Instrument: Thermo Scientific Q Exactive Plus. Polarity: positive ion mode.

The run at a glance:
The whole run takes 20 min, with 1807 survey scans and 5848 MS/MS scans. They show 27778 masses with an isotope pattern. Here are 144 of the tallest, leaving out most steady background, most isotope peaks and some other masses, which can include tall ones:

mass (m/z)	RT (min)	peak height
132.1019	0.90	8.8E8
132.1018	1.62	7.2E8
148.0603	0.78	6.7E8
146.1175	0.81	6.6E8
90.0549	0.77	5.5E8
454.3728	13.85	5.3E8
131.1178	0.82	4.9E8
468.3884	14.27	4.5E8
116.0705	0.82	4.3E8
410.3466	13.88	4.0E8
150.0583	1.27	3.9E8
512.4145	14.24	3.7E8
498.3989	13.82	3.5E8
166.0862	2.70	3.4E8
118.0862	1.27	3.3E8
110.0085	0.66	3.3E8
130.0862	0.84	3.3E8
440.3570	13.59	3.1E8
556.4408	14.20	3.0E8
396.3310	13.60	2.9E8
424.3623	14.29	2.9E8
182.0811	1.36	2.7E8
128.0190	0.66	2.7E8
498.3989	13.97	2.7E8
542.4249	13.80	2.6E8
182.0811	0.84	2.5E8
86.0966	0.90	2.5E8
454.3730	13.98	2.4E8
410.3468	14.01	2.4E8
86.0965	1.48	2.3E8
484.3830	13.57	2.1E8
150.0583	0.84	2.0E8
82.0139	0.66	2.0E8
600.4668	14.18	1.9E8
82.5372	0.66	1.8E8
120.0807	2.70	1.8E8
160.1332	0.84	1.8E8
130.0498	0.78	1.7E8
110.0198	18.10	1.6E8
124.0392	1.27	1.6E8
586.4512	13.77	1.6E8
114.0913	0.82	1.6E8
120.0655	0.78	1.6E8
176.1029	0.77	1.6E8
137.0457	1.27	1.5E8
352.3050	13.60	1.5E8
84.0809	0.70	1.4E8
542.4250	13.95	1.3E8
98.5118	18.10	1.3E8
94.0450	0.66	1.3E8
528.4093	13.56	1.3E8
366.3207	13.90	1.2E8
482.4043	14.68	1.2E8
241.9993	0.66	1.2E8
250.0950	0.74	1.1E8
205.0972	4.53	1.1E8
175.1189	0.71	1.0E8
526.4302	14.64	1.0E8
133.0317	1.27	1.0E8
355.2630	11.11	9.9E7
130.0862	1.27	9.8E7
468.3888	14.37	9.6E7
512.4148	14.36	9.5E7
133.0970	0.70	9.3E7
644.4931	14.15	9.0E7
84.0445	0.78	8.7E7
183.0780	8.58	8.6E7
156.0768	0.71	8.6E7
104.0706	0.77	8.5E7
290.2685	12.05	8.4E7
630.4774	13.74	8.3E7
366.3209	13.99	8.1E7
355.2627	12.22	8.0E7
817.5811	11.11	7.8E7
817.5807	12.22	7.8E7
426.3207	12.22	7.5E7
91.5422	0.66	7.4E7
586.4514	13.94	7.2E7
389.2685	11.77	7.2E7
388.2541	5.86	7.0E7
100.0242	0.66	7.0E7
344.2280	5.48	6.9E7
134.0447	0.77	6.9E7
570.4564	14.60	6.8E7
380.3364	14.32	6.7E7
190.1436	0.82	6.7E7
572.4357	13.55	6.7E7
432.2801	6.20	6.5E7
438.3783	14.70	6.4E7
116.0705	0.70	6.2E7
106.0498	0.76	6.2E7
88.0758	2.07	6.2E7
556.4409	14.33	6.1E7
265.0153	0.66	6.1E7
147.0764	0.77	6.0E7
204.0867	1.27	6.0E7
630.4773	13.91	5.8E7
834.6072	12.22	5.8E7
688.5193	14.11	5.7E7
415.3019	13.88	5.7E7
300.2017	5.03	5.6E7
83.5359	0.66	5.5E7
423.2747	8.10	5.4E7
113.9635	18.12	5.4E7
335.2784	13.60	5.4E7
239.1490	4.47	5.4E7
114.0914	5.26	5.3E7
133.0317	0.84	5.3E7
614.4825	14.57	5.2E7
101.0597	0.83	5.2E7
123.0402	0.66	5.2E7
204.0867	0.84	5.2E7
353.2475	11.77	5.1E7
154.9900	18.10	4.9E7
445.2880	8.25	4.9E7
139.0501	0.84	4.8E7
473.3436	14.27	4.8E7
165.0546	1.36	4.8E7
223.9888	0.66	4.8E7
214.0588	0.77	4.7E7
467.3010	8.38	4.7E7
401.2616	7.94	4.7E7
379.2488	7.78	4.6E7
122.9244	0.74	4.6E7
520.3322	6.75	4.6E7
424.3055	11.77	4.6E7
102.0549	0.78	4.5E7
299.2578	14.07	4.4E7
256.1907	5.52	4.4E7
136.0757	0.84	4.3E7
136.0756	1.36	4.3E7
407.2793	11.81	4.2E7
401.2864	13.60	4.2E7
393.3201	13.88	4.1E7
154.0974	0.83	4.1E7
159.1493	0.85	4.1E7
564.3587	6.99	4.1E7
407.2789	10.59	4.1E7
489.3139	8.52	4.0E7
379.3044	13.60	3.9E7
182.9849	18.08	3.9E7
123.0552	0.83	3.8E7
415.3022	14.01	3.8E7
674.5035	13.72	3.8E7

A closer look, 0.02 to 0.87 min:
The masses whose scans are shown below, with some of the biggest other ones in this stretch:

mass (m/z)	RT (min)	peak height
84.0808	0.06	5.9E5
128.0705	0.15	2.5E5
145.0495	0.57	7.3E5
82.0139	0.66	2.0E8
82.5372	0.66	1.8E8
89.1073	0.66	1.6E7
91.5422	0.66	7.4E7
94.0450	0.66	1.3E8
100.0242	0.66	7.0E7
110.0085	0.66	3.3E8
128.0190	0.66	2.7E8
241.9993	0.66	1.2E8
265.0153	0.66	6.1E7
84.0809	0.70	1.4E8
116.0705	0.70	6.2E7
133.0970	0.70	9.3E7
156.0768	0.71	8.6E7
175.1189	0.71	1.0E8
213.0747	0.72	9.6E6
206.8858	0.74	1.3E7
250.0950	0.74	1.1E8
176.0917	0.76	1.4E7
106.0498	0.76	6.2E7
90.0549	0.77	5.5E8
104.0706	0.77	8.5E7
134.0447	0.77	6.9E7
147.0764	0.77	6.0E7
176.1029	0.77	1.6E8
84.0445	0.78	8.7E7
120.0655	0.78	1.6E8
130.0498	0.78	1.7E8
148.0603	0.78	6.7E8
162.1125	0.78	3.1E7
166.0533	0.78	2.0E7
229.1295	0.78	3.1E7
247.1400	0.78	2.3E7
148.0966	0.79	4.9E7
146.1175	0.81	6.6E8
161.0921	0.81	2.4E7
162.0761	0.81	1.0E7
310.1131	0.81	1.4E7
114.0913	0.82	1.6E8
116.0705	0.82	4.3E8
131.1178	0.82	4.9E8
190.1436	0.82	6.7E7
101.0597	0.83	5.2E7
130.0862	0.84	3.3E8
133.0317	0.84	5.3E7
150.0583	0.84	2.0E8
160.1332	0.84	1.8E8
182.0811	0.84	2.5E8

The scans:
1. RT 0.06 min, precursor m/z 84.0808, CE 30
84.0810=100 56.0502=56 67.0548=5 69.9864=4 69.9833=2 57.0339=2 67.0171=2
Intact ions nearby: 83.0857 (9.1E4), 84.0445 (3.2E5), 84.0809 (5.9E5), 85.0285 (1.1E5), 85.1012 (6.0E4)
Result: Likely formula C5H9N ([M+H]+, ion C5H10N+).
Possible structures (probability):
  Pentanenitrile, CCCCC#N as [M+H]+ 0.08
  Prolinol, OCC1CCCN1 as [M+H-H2O]+ 0.03
  something else 0.89
Annotated peaks:
  56.0502: C3H6N+ loss of C2H4
  67.0548: C5H7+ loss of NH3
  84.0810: C5H10N+ (precursor)

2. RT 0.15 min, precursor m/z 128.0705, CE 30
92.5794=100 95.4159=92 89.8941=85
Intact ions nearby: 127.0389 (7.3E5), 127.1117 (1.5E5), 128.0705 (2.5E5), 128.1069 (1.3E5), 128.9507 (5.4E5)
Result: Ion formula probably C6H10NO2+. Another ion of the same compound would help confirm this. Some main peaks are unassigned, so the spectrum may be mixed.

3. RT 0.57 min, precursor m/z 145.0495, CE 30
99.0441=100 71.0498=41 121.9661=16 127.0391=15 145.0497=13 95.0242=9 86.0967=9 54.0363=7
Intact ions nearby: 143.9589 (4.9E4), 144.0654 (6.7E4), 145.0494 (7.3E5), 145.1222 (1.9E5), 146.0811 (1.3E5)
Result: Ion formula C6H9O4+; adduct and structure open.
Annotated peaks:
  71.0498: C4H7O+ loss of C2H2O3
  99.0441: C5H7O2+ loss of CH2O2
  127.0391: C6H7O3+ loss of H2O
  145.0497: C6H9O4+ (precursor)

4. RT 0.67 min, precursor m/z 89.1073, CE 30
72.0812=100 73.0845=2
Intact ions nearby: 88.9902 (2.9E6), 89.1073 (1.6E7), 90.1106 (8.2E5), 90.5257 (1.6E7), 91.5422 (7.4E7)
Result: Likely formula C4H12N2 ([M+H]+, ion C4H13N2+). Class: Organonitrogen compounds.
Possible structures for C4H12N2 [M+H]+ (probability):
  Putrescine, NCCCCN 0.34
  1,1-Dimethylethylenediamine, CN(C)CCN 0.06
  N-Ethylethylenediamine, CCNCCN 0.04
  something else 0.56
Annotated peaks:
  72.0812: C4H10N+ loss of NH3

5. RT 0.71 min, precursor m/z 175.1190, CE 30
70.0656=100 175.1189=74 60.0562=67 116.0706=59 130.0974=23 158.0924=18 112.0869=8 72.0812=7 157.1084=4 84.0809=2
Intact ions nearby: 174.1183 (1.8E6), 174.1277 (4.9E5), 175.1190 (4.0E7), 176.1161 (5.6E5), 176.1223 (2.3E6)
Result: C6H14N4O2, seen as [M+H]+. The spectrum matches Arginine, NC(=N)NCCCC(N)C(=O)O (MSI level 2).
Annotated peaks:
  70.0656: C4H8N+
  72.0812: C4H10N+
  112.0869: C5H10N3+ loss of CH5NO2
  116.0706: C5H10NO2+ (piece *CCCC(N)C(=O)O)
  130.0974: C5H12N3O+ loss of CH3NO
  157.1084: C6H13N4O+ loss of H2O
  158.0924: C6H12N3O2+ loss of NH3
  175.1189: C6H15N4O2+ (precursor)

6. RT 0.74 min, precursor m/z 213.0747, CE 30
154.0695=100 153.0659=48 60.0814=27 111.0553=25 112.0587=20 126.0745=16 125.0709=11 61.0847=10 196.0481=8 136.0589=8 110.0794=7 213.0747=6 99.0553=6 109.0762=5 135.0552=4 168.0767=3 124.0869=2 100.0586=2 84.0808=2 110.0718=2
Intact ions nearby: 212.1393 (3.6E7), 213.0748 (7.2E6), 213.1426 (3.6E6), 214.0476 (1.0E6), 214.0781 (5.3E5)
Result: Appears at about the same time as scan 5, and the two masses fit one molecule, C6H14N4O2, as [M+H]+ there and [M+K]+ here. The ion is then C6H14KN4O2+.

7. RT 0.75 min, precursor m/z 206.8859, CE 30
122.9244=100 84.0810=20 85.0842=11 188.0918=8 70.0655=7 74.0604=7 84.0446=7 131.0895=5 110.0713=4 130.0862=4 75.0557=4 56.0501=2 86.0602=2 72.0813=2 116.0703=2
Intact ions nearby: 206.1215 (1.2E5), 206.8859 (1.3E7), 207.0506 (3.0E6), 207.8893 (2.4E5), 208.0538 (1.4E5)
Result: Unknown.

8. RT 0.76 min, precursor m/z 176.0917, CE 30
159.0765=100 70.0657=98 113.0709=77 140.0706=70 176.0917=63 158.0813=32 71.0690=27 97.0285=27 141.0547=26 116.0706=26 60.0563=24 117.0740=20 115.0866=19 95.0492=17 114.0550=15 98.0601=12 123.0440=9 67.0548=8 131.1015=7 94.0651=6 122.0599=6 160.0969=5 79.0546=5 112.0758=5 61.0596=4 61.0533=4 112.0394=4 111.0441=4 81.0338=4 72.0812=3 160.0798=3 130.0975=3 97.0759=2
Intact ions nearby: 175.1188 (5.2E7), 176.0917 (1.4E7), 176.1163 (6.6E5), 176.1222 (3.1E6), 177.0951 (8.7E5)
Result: Likely formula C7H13NO4 ([M+H]+, ion C7H14NO4+).
Possible structures for C7H13NO4 [M+H]+ (probability):
  Calistegin B2, OC1C2CCC(O)(N2)C(O)C1O 0.08
  2-[(2S,4S,5S)-5-amino-4-hydroxyoxan-2-yl]acetic acid, NC1COC(CC(=O)O)CC1O 0.04
  something else 0.88
Annotated peaks:
  67.0548: C5H7+
  70.0657: C4H8N+
  79.0546: C6H7+
  94.0651: C6H8N+
  95.0492: C6H7O+
  97.0285: C5H5O2+
  98.0601: C5H8NO+ loss of C2H6O3
  112.0758: C6H10NO+ loss of CH2O2 + H2O
  114.0550: C5H8NO2+ loss of C2H6O2
  116.0706: C5H10NO2+ loss of C2H4O2
  122.0599: C7H8NO+ loss of 3 H2O
  123.0440: C7H7O2+ loss of 2 H2O + NH3
  140.0706: C7H10NO2+ loss of 2 H2O
  141.0547: C7H9O3+ loss of H2O + NH3
  158.0813: C7H12NO3+ loss of H2O
  176.0917: C7H14NO4+ (precursor)

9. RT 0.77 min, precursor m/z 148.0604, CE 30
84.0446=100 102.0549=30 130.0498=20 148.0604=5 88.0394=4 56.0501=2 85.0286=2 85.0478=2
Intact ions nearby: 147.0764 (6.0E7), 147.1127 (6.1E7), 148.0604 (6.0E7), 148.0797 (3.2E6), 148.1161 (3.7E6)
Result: glutamic acid, C5H9NO4, [M+H]+, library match (level 2). SMILES NC(CCC(=O)O)C(=O)O A positional isomer or stereoisomer could give the same spectrum.
Annotated peaks:
  56.0501: C3H6N+ loss of C2H4O4
  84.0446: C4H6NO+ loss of CH2O2 + H2O
  85.0286: C4H5O2+ loss of CH5NO2
  102.0549: C4H8NO2+ loss of CH2O2
  130.0498: C5H8NO3+ loss of H2O
  148.0604: C5H10NO4+ (precursor)

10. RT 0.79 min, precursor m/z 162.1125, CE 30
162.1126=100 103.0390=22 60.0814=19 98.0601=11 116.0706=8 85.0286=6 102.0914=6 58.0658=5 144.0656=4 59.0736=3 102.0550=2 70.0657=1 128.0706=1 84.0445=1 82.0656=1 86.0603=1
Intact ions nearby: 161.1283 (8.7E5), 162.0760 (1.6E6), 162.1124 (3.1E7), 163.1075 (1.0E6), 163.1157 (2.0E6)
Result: Ion formula C7H16NO3+; adduct and structure open.
Annotated peaks:
  58.0658: C3H8N+
  60.0814: C3H10N+
  70.0657: C4H8N+ loss of C3H8O3
  85.0286: C4H5O2+
  98.0601: C5H8NO+
  102.0550: C4H8NO2+ loss of C3H8O
  102.0914: C5H12NO+ loss of C2H4O2
  103.0390: C4H7O3+ loss of C3H9N
  116.0706: C5H10NO2+ loss of C2H6O
  128.0706: C6H10NO2+
  162.1126: C7H16NO3+ (precursor)

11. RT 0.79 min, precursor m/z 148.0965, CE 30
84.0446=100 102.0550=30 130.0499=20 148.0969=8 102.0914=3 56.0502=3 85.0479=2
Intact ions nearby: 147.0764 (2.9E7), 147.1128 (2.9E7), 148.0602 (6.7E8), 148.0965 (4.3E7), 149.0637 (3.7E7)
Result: Ion formula C6H14NO3+; adduct and structure open.
Annotated peaks:
  84.0446: C4H6NO+
  102.0550: C4H8NO2+ loss of C2H6O
  148.0969: C6H14NO3+ (precursor)

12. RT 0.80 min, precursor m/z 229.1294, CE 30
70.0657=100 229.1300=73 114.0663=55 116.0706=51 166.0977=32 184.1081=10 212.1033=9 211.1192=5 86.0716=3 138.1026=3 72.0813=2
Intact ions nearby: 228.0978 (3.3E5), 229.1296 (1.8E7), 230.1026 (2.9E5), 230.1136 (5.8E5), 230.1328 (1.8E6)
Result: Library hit: N(delta)-(5-Methyl-4-oxo-2-imidazolin-2-yl)ornithine; C9H16N4O3; [M+H]+; N1=C(NCCCC(N)C(=O)O)NC(=O)C1C. Alternative with the same formula: Cc1[nH]c(NCCCC(N)C(=O)O)nc1O.
Annotated peaks:
  70.0657: C4H8N+
  86.0716: C3H8N3+
  114.0663: C4H8N3O+
  116.0706: C5H10NO2+
  166.0977: C8H12N3O+ loss of CH5NO2
  184.1081: C8H14N3O2+ loss of CH3NO
  211.1192: C9H15N4O2+ loss of H2O
  212.1033: C9H14N3O3+ loss of NH3
  229.1300: C9H17N4O3+ (precursor)

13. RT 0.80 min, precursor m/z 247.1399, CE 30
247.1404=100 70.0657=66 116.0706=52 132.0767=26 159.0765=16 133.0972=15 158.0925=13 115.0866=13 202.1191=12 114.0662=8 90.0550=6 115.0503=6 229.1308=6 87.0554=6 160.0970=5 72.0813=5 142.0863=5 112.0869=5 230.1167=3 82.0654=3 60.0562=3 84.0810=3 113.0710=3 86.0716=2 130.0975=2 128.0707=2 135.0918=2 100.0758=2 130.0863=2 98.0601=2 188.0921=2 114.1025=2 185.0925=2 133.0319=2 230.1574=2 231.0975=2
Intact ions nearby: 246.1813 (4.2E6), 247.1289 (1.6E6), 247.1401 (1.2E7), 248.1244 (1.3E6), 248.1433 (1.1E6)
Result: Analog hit: Targinine | CN=C(N)NCCCC(N)C(=O)O | [M+H]+ | delta +58.0055 | +C2H2O2. Likely C9H18N4O4, observed as [M+H]+. Treat the relationship as a lead only.
Annotated peaks:
  70.0657: C4H8N+
  72.0813: C4H10N+
  112.0869: C5H10N3+
  115.0503: C4H7N2O2+
  115.0866: C5H11N2O+
  116.0706: C5H10NO2+
  128.0707: C6H10NO2+
  130.0863: C6H12NO2+
  132.0767: C4H10N3O2+
  158.0925: C6H12N3O2+ loss of C3H7NO2
  202.1191: C8H16N3O3+ loss of CH3NO
  247.1404: C9H19N4O4+ (precursor)

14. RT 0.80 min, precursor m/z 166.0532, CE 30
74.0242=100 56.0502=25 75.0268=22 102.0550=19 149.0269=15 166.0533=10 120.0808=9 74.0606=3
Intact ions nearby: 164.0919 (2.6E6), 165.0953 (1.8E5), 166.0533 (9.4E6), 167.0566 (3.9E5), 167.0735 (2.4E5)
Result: [M+H]+, C5H11NO3S, CS(=O)CCC(N)C(=O)O, Methionine sulfoxide [level 2].
Annotated peaks:
  56.0502: C3H6N+
  74.0242: C2H4NO2+ loss of C3H8OS
  74.0606: C3H8NO+ loss of C2H4O2S
  102.0550: C4H8NO2+ (piece *CCC(N)C(=O)O)
  149.0269: C5H9O3S+ loss of NH3
  166.0533: C5H12NO3S+ (precursor)

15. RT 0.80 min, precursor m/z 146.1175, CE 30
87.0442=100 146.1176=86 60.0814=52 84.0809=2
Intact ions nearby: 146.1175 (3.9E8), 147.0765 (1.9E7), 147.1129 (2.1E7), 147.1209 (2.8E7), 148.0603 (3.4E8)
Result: Ion formula C7H16NO2+; adduct and structure open.
Annotated peaks:
  60.0814: C3H10N+ loss of C4H6O2
  87.0442: C4H7O2+ loss of C3H9N
  146.1176: C7H16NO2+ (precursor)

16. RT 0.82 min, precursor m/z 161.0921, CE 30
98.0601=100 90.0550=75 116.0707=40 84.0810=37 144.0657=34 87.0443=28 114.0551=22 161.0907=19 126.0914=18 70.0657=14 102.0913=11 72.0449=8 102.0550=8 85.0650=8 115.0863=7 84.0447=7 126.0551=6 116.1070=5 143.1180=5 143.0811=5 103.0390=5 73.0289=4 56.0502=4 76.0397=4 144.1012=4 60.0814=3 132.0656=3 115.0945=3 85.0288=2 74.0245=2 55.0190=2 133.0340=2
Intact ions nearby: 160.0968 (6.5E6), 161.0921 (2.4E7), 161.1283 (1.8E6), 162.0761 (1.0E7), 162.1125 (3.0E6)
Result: Likely formula C6H12N2O3 ([M+H]+, ion C6H13N2O3+).
Possible structures for C6H12N2O3 [M+H]+ (probability):
  alanyl-L-alanine, CC(N)C(=O)NC(C)C(=O)O 0.21
  beta-Ala-Ala, CC(NC(=O)CCN)C(=O)O 0.14
  something else 0.65
Annotated peaks:
  56.0502: C3H6N+
  70.0657: C4H8N+ loss of C2H5NO3
  72.0449: C3H6NO+ loss of C3H7NO2
  73.0289: C3H5O2+ loss of C3H8N2O
  84.0447: C4H6NO+ loss of C2H7NO2
  84.0810: C5H10N+ loss of CH3NO3
  85.0650: C5H9O+ loss of CH4N2O2
  87.0443: C4H7O2+ loss of C2H6N2O
  90.0550: C3H8NO2+ loss of C3H5NO
  98.0601: C5H8NO+ loss of CH5NO2
  102.0550: C4H8NO2+ loss of C2H5NO
  102.0913: C5H12NO+ loss of CHNO2
  103.0390: C4H7O3+ loss of C2H6N2
  114.0551: C5H8NO2+ loss of CH5NO
  115.0863: C5H11N2O+ loss of CH2O2
  116.0707: C5H10NO2+ loss of CH3NO
  126.0551: C6H8NO2+ loss of H2O + NH3
  143.0811: C6H11N2O2+ loss of H2O
  144.0657: C6H10NO3+ loss of NH3
  161.0907: C6H13N2O3+ (precursor)

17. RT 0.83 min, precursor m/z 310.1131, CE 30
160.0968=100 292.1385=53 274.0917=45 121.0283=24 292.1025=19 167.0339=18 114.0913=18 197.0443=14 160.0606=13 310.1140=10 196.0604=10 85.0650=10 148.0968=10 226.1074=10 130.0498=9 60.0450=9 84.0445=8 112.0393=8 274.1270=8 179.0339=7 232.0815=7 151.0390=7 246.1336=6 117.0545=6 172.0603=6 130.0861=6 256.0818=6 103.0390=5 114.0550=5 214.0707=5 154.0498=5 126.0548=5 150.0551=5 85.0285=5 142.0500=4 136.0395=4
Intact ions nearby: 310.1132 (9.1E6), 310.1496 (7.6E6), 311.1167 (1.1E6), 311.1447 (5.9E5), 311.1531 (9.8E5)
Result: [M+H]+ of C11H19NO9; probably N-acetylneuraminate, CC(=O)NC1C(O)CC(O)(C(=O)O)OC1C(O)C(O)CO or a near isomer.
Possible structures for C11H19NO9 [M+H]+ (probability):
  N-acetylneuraminate, CC(=O)NC1C(O)CC(O)(C(=O)O)OC1C(O)C(O)CO 0.48
  Aceneuramic acid, CC(=O)NC(C(O)CC(=O)C(=O)O)C(O)C(O)C(O)CO 0.14
  CC(=O)NC(C(O)C(O)CO)C1OC(O)(C(=O)O)CC1O 0.06
  CC(=O)NC1C(O)CC(O)(C(=O)O)OC(C(O)CO)C1O 0.05
  CN(C=O)C1C(O)CC(O)(C(=O)O)OC1C(O)C(O)CO 0.04
  something else 0.23
Annotated peaks:
  60.0450: C2H6NO+
  84.0445: C4H6NO+
  85.0285: C4H5O2+
  85.0650: C5H9O+
  103.0390: C4H7O3+
  112.0393: C5H6NO2+
  114.0550: C5H8NO2+
  114.0913: C6H12NO+
  117.0545: C5H9O3+
  121.0283: C7H5O2+
  126.0548: C6H8NO2+
  130.0498: C5H8NO3+
  130.0861: C6H12NO2+
  136.0395: C7H6NO2+
  142.0500: C6H8NO3+
  148.0968: C6H14NO3+
  150.0551: C8H8NO2+
  151.0390: C8H7O3+
  154.0498: C7H8NO3+
  160.0606: C6H10NO4+
  160.0968: C7H14NO3+
  167.0339: C8H7O4+
  172.0603: C7H10NO4+
  179.0339: C9H7O4+
  196.0604: C9H10NO4+
  197.0443: C9H9O5+
  214.0707: C9H12NO5+
  232.0815: C9H14NO6+ loss of C2H6O3
  256.0818: C11H14NO6+ loss of 3 H2O
  274.0917: C11H16NO7+ loss of 2 H2O
  292.1025: C11H18NO8+ loss of H2O
  310.1140: C11H20NO9+ (precursor)

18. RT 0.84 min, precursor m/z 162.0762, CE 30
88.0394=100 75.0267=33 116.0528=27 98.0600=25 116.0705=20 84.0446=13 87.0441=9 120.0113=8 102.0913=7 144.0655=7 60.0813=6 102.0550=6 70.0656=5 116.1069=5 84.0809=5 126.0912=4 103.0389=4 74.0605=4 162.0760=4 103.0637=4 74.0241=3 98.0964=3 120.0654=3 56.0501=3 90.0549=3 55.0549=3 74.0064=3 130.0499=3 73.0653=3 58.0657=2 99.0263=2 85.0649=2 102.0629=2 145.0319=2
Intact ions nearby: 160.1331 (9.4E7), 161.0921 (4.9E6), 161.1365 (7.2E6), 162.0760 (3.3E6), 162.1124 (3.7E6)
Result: Likely formula C6H11NO4 ([M+H]+, ion C6H12NO4+). Class: Carboxylic acids and derivatives. The spectrum may be mixed.
Annotated peaks:
  60.0813: C3H10N+
  70.0656: C4H8N+ loss of C2H4O4
  74.0605: C3H8NO+ loss of C3H4O3
  84.0446: C4H6NO+ loss of C2H6O3
  84.0809: C5H10N+ loss of CH2O4
  87.0441: C4H7O2+ loss of C2H5NO2
  88.0394: C3H6NO2+ loss of C3H6O2
  98.0600: C5H8NO+ loss of CH2O2 + H2O
  102.0550: C4H8NO2+ loss of C2H4O2
  103.0389: C4H7O3+ loss of C2H5NO
  116.0705: C5H10NO2+ loss of CH2O2
  144.0655: C6H10NO3+ loss of H2O
  162.0760: C6H12NO4+ (precursor)

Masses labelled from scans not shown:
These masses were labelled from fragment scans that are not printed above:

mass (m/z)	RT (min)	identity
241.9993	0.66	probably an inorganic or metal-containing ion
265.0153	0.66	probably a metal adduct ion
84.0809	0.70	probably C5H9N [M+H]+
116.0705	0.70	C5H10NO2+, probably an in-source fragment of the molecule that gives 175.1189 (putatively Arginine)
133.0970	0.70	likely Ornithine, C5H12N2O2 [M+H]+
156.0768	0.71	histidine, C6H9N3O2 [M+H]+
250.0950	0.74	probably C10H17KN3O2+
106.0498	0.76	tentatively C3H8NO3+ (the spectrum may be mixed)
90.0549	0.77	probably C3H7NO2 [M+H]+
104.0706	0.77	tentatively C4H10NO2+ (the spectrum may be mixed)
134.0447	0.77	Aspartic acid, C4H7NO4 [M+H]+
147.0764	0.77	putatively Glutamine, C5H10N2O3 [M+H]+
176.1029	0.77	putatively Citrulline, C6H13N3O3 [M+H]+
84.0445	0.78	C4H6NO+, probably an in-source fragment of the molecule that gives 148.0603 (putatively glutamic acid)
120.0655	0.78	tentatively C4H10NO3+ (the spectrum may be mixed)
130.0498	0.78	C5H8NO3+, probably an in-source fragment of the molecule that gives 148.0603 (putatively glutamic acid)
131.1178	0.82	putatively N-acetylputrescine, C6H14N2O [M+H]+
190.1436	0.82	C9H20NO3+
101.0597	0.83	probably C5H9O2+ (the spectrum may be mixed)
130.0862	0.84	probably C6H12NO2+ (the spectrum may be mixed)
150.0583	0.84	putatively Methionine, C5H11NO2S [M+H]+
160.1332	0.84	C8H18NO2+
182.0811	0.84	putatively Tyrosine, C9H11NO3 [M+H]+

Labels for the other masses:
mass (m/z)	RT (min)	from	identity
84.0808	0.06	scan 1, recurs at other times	probably C5H9N [M+H]+ (perhaps background, or a peak's tail)
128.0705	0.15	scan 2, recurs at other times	tentatively C6H10NO2+ (the spectrum may be mixed) (perhaps background, or a peak's tail)
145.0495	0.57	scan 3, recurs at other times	C6H9O4+ (perhaps background, or a peak's tail)
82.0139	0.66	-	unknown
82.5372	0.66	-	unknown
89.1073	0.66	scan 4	probably C4H12N2 [M+H]+
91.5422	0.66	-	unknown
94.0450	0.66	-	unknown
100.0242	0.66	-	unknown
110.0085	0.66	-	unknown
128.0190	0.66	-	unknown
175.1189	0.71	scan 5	putatively Arginine, C6H14N4O2 [M+H]+
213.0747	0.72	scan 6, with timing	probably [M+K]+ of the molecule that gives 175.1189 (putatively Arginine)
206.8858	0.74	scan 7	unknown
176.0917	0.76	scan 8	probably C7H13NO4 [M+H]+
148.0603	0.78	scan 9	putatively glutamic acid, C5H9NO4 [M+H]+
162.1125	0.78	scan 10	C7H16NO3+
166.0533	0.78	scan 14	putatively Methionine sulfoxide, C5H11NO3S [M+H]+
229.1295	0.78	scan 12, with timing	putatively N(delta)-(5-Methyl-4-oxo-2-imidazolin-2-yl)ornithine or an isomer, C9H16N4O3 [M+H]+, though it may just be [M+H-H2O]+ of the molecule that gives 247.1400 (C9H18N4O4)
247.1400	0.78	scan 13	probably C9H18N4O4 [M+H]+
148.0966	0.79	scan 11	C6H14NO3+
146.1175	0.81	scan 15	C7H16NO2+
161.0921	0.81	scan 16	probably C6H12N2O3 [M+H]+
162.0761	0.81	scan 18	probably C6H11NO4 [M+H]+ (the spectrum may be mixed)
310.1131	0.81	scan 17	likely N-acetylneuraminate or an isomer, C11H19NO9 [M+H]+
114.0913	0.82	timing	probably [M+H-NH3]+ of the molecule that gives 131.1178 (putatively N-acetylputrescine)
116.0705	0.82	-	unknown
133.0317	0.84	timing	probably [M+H-NH3]+ of the molecule that gives 150.0583 (putatively Methionine)

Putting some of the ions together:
- At 0.71 min, 3 masses probably come from one molecule, putatively Arginine (C6H14N4O2): 175.1189 [M+H]+, 213.0747 [M+K]+ and 116.0705 fragment.
- At 0.78 min, 3 masses probably come from one molecule, putatively glutamic acid (C5H9NO4): 148.0603 [M+H]+, 84.0445 fragment and 130.0498 fragment.
- At 0.82 min, 2 masses probably come from one molecule, putatively N-acetylputrescine (C6H14N2O): 131.1178 [M+H]+ and 114.0913 [M+H-NH3]+.
- At 0.84 min, 2 masses probably come from one molecule, putatively Methionine (C5H11NO2S): 150.0583 [M+H]+ and 133.0317 [M+H-NH3]+.